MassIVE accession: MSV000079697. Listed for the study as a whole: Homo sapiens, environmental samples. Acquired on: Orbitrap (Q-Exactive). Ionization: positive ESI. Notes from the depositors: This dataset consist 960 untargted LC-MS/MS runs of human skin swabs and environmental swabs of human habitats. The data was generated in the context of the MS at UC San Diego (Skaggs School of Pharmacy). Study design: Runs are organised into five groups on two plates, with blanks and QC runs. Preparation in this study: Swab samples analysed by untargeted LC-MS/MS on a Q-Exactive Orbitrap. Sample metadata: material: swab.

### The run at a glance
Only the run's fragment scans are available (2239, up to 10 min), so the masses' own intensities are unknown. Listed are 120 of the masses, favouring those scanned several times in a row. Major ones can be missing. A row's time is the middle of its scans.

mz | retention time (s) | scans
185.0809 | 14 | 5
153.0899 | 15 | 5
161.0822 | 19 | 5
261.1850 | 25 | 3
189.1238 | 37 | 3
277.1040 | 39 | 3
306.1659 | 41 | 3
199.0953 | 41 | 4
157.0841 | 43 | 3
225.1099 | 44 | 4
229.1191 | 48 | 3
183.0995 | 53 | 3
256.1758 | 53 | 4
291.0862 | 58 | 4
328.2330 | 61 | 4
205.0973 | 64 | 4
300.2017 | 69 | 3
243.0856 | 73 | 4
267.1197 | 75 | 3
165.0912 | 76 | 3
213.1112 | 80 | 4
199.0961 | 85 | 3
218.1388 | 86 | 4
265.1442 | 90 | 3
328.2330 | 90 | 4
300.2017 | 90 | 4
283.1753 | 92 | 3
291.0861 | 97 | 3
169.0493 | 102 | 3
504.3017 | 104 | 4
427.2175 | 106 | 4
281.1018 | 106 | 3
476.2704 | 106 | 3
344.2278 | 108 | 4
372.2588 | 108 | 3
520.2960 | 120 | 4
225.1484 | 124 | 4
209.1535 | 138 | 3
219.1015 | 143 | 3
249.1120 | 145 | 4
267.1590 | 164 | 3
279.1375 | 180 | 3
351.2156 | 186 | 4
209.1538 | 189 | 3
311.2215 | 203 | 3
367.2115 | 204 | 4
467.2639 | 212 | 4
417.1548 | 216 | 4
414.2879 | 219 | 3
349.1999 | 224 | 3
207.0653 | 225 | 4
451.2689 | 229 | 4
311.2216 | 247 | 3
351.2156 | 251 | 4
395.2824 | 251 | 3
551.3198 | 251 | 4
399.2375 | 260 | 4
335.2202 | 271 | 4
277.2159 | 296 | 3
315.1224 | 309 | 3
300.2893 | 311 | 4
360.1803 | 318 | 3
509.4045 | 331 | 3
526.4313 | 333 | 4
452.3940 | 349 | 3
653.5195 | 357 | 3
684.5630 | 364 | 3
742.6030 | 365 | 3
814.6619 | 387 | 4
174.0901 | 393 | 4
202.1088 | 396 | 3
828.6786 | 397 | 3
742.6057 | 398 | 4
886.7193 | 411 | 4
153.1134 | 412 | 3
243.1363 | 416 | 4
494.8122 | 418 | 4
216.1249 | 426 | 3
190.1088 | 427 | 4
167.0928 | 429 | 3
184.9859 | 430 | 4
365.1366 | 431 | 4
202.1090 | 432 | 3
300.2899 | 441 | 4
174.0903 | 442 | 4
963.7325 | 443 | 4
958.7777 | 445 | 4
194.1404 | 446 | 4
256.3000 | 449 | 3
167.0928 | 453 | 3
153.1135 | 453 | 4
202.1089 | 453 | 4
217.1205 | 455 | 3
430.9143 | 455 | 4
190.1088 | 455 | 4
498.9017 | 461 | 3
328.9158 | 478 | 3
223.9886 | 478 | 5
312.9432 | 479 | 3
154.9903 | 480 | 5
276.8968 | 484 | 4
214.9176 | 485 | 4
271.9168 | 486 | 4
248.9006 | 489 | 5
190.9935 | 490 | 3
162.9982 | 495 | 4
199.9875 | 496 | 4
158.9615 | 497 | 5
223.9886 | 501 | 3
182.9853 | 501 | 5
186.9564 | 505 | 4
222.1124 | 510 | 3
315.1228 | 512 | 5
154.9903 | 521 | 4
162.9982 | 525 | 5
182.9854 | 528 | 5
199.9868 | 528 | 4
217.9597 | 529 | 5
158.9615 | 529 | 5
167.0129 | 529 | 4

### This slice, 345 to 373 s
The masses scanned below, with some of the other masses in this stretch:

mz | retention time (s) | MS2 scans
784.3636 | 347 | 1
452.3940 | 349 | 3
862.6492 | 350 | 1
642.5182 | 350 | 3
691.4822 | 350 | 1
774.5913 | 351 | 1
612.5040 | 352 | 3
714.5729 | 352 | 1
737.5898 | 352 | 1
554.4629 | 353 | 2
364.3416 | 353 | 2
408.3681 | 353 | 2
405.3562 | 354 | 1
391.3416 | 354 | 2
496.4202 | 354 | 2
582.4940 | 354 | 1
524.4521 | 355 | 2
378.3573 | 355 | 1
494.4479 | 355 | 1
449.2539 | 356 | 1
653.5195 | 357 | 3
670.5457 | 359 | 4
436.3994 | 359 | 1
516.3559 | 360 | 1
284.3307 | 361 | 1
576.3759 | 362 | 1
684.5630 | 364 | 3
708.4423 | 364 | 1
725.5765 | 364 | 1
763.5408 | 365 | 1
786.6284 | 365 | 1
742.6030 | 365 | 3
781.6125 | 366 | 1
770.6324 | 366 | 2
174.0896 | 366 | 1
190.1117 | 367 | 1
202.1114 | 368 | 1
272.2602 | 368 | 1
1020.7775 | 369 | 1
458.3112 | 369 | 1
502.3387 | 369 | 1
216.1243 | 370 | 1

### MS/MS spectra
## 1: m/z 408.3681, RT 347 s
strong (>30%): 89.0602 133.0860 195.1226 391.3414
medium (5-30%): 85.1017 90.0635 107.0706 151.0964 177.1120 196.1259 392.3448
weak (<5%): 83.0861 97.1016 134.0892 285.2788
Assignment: [M+NH4]+ of C22H46O5; a weak lead is 2-[2-[2-(2-tetradecoxyethoxy)ethoxy]ethoxy]ethanol, CCCCCCCCCCCCCCOCCOCCOCCOCCO or something close to it. Confidence 0.69. Class: Organooxygen compounds.
Peak formulas, by exact mass:
85.1017 = C6H13+
107.0706 = C4H11O3+
151.0964 = C6H15O4+
195.1226 = C8H19O5+
391.3414 = C22H47O5+ (NH3 lost)

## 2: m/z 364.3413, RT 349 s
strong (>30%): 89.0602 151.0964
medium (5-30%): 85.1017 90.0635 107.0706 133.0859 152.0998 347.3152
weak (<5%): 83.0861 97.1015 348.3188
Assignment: [M+NH4]+ of C20H42O4; a weak lead is 2-[2-(2-tetradecoxyethoxy)ethoxy]ethanol, CCCCCCCCCCCCCCOCCOCCOCCO or something close to it. Confidence 0.61. Class: Organooxygen compounds.
Peak formulas, by exact mass:
85.1017 = C6H13+
107.0706 = C4H11O3+
151.0964 = C6H15O4+
347.3152 = C20H43O4+ (NH3 lost)

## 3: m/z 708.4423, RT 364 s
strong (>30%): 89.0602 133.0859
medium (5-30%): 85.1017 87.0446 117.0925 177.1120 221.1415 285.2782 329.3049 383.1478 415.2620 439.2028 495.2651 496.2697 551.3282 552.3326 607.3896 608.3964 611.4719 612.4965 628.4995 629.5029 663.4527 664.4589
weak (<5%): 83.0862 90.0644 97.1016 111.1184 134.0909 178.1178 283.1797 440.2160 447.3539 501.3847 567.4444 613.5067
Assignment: Fragments with one fitting formula: 89.0602 C4H9O2+, 87.0446 C4H7O2+, 85.1017 C6H13+. Ranked ion formulas (unconfirmed): C33H68NNaO11P+ 0.23. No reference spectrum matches.

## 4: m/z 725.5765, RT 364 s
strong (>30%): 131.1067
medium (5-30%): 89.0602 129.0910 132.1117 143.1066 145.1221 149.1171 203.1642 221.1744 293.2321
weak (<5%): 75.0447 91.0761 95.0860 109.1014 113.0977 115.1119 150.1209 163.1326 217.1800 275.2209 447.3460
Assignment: Ion formula probably C39H81O11+. This ion alone may not settle the call. Confidence 0.61.
Peak formulas, by exact mass:
75.0447 = C3H7O2+
109.1014 = C8H13+
129.0910 = C7H13O2+
131.1067 = C7H15O2+
143.1066 = C8H15O2+
145.1221 = C8H17O2+
149.1171 = C7H17O3+
163.1326 = C8H19O3+
203.1642 = C11H23O3+
221.1744 = C11H25O4+
275.2209 = C15H31O4+
293.2321 = C15H33O5+

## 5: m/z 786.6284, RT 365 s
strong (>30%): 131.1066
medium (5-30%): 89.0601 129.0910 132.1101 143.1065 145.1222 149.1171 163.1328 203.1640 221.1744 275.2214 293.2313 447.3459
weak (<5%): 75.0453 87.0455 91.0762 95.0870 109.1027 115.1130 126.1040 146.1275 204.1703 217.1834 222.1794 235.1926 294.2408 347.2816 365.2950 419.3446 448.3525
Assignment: Ion C41H88NO12+, likely [M+NH4]+ of C41H84O12; structure open. Confidence 0.82. Class: Organooxygen compounds. A better scan would help confirm this.
Peak formulas, by exact mass:
129.0910 = C7H13O2+
131.1066 = C7H15O2+
143.1065 = C8H15O2+
145.1222 = C8H17O2+
149.1171 = C7H17O3+
163.1328 = C8H19O3+
203.1640 = C11H23O3+
221.1744 = C11H25O4+
275.2214 = C15H31O4+
Candidates for C41H84O12 [M+NH4]+, with the chance of each:
CCCCCCCCCCCCCCOCC(C)OCC(C)OCC(C)OCC(C)OCC(C)OCCOCCOCCOCCOCCOCCO (0.10)
not listed (0.90)

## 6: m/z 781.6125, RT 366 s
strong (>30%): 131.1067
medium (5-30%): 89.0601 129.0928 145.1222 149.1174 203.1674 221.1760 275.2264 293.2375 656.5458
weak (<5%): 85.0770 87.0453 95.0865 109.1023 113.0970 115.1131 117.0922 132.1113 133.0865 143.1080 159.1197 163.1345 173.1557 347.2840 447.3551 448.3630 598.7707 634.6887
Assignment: Fragments with one fitting formula: 149.1174 C7H17O3+, 89.0601 C4H9O2+. No confident formula. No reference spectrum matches.

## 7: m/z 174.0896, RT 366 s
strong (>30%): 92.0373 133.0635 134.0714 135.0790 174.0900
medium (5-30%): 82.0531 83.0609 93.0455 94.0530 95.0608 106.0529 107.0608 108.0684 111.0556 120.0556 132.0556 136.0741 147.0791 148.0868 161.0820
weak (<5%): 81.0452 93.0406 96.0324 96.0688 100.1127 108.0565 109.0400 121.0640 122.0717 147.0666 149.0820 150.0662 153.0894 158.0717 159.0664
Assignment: Fragments with one fitting formula: 134.0714 C7H8N3+, 132.0556 C7H6N3+, 120.0556 C6H6N3+, 111.0556 C5H7N2O+, 107.0608 C6H7N2+, 95.0608 C5H7N2+, 83.0609 C4H7N2+. No confident formula. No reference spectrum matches.

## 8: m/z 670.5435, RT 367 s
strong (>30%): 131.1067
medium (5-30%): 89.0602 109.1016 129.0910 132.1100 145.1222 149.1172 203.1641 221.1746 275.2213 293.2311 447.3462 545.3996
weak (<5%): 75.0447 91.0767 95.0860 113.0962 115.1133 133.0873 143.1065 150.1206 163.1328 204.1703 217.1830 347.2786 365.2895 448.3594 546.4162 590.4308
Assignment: Ion formula probably C35H76NO10+. A better scan would help confirm this. Confidence 0.71.
Peak formulas, by exact mass:
109.1016 = C8H13+
129.0910 = C7H13O2+
131.1067 = C7H15O2+
143.1065 = C8H15O2+
145.1222 = C8H17O2+
149.1172 = C7H17O3+
203.1641 = C11H23O3+
221.1746 = C11H25O4+
275.2213 = C15H31O4+

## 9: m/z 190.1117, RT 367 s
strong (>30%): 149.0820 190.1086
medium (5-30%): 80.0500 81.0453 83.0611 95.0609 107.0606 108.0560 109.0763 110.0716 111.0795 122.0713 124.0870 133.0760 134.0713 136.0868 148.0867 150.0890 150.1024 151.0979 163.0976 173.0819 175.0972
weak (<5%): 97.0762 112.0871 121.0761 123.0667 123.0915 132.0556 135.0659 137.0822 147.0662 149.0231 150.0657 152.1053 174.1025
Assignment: Fragments with one fitting formula: 133.0760 C8H9N2+, 83.0611 C4H7N2+. No confident formula. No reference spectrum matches.

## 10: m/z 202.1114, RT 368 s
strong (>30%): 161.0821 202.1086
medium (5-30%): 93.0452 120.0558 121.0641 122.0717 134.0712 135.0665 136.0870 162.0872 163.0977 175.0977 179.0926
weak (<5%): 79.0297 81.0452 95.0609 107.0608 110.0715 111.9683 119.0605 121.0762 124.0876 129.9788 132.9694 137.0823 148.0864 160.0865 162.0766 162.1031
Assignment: No confident formula. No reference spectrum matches.

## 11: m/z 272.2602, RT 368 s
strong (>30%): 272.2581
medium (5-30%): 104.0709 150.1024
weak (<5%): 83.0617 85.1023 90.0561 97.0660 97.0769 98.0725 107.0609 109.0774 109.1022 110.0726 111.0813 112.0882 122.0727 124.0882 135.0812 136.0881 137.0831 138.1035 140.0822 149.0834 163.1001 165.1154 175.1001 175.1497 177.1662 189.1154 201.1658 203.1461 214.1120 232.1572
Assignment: Ion formula probably C16H34NO2+. Confidence 0.77.
Peak formulas, by exact mass:
90.0561 = C3H8NO2+
97.0660 = C6H9O+
104.0709 = C4H10NO2+
109.1022 = C8H13+
111.0813 = C7H11O+
272.2581 = precursor
Candidates, with the chance of each:
2-(Dodecyldimethylammonio)acetate, CCCCCCCCCCCC[N+](C)(C)CC(=O)[O-] as [M+H]+ (0.27)
Dodecyl methacrylate, C=C(C)C(=O)OCCCCCCCCCCCC as [M+NH4]+ (0.04)
not listed (0.69)

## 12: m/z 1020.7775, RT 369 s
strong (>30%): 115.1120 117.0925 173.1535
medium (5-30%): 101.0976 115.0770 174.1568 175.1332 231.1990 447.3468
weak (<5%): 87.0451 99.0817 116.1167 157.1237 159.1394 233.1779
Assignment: Ion C52H110NO17+, likely [M+NH4]+ of C52H106O17; structure open. A better scan would help confirm this. Confidence 0.73.
Peak formulas, by exact mass:
115.1120 = C7H15O+
173.1535 = C10H21O2+
175.1332 = C9H19O3+
447.3468 = C28H47O4+

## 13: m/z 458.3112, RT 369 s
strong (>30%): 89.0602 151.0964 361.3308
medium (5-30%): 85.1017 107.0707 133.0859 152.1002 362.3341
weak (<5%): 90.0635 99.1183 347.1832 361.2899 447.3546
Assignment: Fragments with one fitting formula: 107.0707 C4H11O3+, 89.0602 C4H9O2+, 85.1017 C6H13+. No confident formula. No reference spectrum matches.

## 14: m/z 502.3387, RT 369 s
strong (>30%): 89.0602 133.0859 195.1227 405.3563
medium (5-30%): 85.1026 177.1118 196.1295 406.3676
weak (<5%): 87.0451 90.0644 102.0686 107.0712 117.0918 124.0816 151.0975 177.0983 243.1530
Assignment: [M+NH4]+ of C23H48O8S; a weak lead is CCCCCCCCCCCCCCCOCCOCCOCCOCCOS(=O)(=O)O or something close to it. Confidence 0.64. Class: Organic sulfuric acids and derivatives.
Peak formulas, by exact mass:
89.0602 = C4H9O2+
133.0859 = C6H13O3+
151.0975 = C6H15O4+
177.1118 = C8H17O4+
195.1227 = C8H19O5+
405.3563 = C23H49O5+ (H3NO3S lost)

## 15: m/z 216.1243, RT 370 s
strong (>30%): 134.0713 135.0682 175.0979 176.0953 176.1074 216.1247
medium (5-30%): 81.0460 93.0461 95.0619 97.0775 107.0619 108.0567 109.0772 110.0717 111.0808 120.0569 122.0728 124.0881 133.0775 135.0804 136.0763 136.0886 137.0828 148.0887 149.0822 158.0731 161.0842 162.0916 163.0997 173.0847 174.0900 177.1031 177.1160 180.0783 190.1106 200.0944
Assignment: Ion formula probably C11H14N5+. The call may need more than this one scan.

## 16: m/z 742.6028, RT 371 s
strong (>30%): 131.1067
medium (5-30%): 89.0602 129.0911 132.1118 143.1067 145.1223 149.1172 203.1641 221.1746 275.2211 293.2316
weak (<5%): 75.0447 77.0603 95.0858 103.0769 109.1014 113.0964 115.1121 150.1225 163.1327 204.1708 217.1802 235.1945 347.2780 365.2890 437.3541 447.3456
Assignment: Ion C39H84NO11+, likely [M+NH4]+ of C39H80O11; structure open. Confidence 0.81. Class: Organooxygen compounds. A better scan would help confirm this.
Peak formulas, by exact mass:
75.0447 = C3H7O2+
109.1014 = C8H13+
129.0911 = C7H13O2+
131.1067 = C7H15O2+
143.1067 = C8H15O2+
145.1223 = C8H17O2+
149.1172 = C7H17O3+
163.1327 = C8H19O3+
203.1641 = C11H23O3+
221.1746 = C11H25O4+
275.2211 = C15H31O4+
293.2316 = C15H33O5+

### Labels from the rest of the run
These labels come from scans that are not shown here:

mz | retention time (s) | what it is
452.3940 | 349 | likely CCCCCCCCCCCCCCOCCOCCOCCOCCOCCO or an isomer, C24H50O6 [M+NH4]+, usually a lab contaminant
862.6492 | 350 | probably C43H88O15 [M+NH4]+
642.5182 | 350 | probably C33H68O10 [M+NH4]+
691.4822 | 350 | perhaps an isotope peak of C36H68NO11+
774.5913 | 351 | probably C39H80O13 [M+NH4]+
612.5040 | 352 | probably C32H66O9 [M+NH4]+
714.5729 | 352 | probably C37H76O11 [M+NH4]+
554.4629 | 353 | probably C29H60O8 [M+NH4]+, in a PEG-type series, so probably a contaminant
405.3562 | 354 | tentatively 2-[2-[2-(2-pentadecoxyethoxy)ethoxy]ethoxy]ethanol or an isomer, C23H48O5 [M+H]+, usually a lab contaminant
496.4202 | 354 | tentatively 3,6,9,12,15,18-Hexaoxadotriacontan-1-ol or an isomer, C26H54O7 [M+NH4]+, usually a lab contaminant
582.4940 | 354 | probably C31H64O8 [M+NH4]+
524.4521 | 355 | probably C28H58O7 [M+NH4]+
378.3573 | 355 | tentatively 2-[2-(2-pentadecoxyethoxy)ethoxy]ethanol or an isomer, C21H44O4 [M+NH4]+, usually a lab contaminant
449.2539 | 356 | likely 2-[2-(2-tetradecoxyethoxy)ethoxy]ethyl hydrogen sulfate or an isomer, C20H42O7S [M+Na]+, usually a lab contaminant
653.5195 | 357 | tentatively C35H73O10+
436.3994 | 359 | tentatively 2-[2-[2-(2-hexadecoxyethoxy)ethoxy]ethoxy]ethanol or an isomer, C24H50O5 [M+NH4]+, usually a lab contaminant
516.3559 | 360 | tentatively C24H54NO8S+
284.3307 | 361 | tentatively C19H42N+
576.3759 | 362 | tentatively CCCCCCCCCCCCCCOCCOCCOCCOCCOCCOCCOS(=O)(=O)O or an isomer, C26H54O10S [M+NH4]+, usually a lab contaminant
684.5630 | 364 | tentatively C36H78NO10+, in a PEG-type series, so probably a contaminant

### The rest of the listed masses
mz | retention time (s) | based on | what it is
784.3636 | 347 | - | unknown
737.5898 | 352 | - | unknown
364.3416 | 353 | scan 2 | tentatively 2-[2-(2-tetradecoxyethoxy)ethoxy]ethanol or an isomer, C20H42O4 [M+NH4]+, usually a lab contaminant
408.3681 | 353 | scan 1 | tentatively 2-[2-[2-(2-tetradecoxyethoxy)ethoxy]ethoxy]ethanol or an isomer, C22H46O5 [M+NH4]+, usually a lab contaminant
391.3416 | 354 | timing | probably [M+H]+ of the molecule that gives 408.3681 (C22H46O5), usually a lab contaminant
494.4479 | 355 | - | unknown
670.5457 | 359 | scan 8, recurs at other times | tentatively C35H76NO10+ (perhaps background, or a peak's tail)
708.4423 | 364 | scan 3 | unknown
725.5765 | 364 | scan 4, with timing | probably [M+H]+ of the molecule that gives 742.6030 (C39H80O11)
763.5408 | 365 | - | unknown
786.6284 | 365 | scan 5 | probably C41H84O12 [M+NH4]+
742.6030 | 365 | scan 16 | probably C39H80O11 [M+NH4]+
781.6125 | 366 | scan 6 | unknown
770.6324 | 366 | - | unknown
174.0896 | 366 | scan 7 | unknown
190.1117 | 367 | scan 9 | unknown
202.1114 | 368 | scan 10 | unknown
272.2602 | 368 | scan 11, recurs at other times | tentatively C16H34NO2+ (perhaps background, or a peak's tail)
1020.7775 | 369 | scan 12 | probably C52H106O17 [M+NH4]+
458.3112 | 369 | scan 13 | unknown
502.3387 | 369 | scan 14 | tentatively CCCCCCCCCCCCCCCOCCOCCOCCOCCOS(=O)(=O)O or an isomer, C23H48O8S [M+NH4]+, usually a lab contaminant
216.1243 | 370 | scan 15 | tentatively C11H14N5+

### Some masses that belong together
- At 353 s, 2 masses probably come from one molecule, tentatively 2-[2-[2-(2-tetradecoxyethoxy)ethoxy]ethoxy]ethanol or an isomer (C22H46O5), usually a lab contaminant: 408.3681 [M+NH4]+ and 391.3416 [M+H]+.
- At 365 s, 2 masses probably come from one molecule, C39H80O11: 742.6030 [M+NH4]+ and 725.5765 [M+H]+.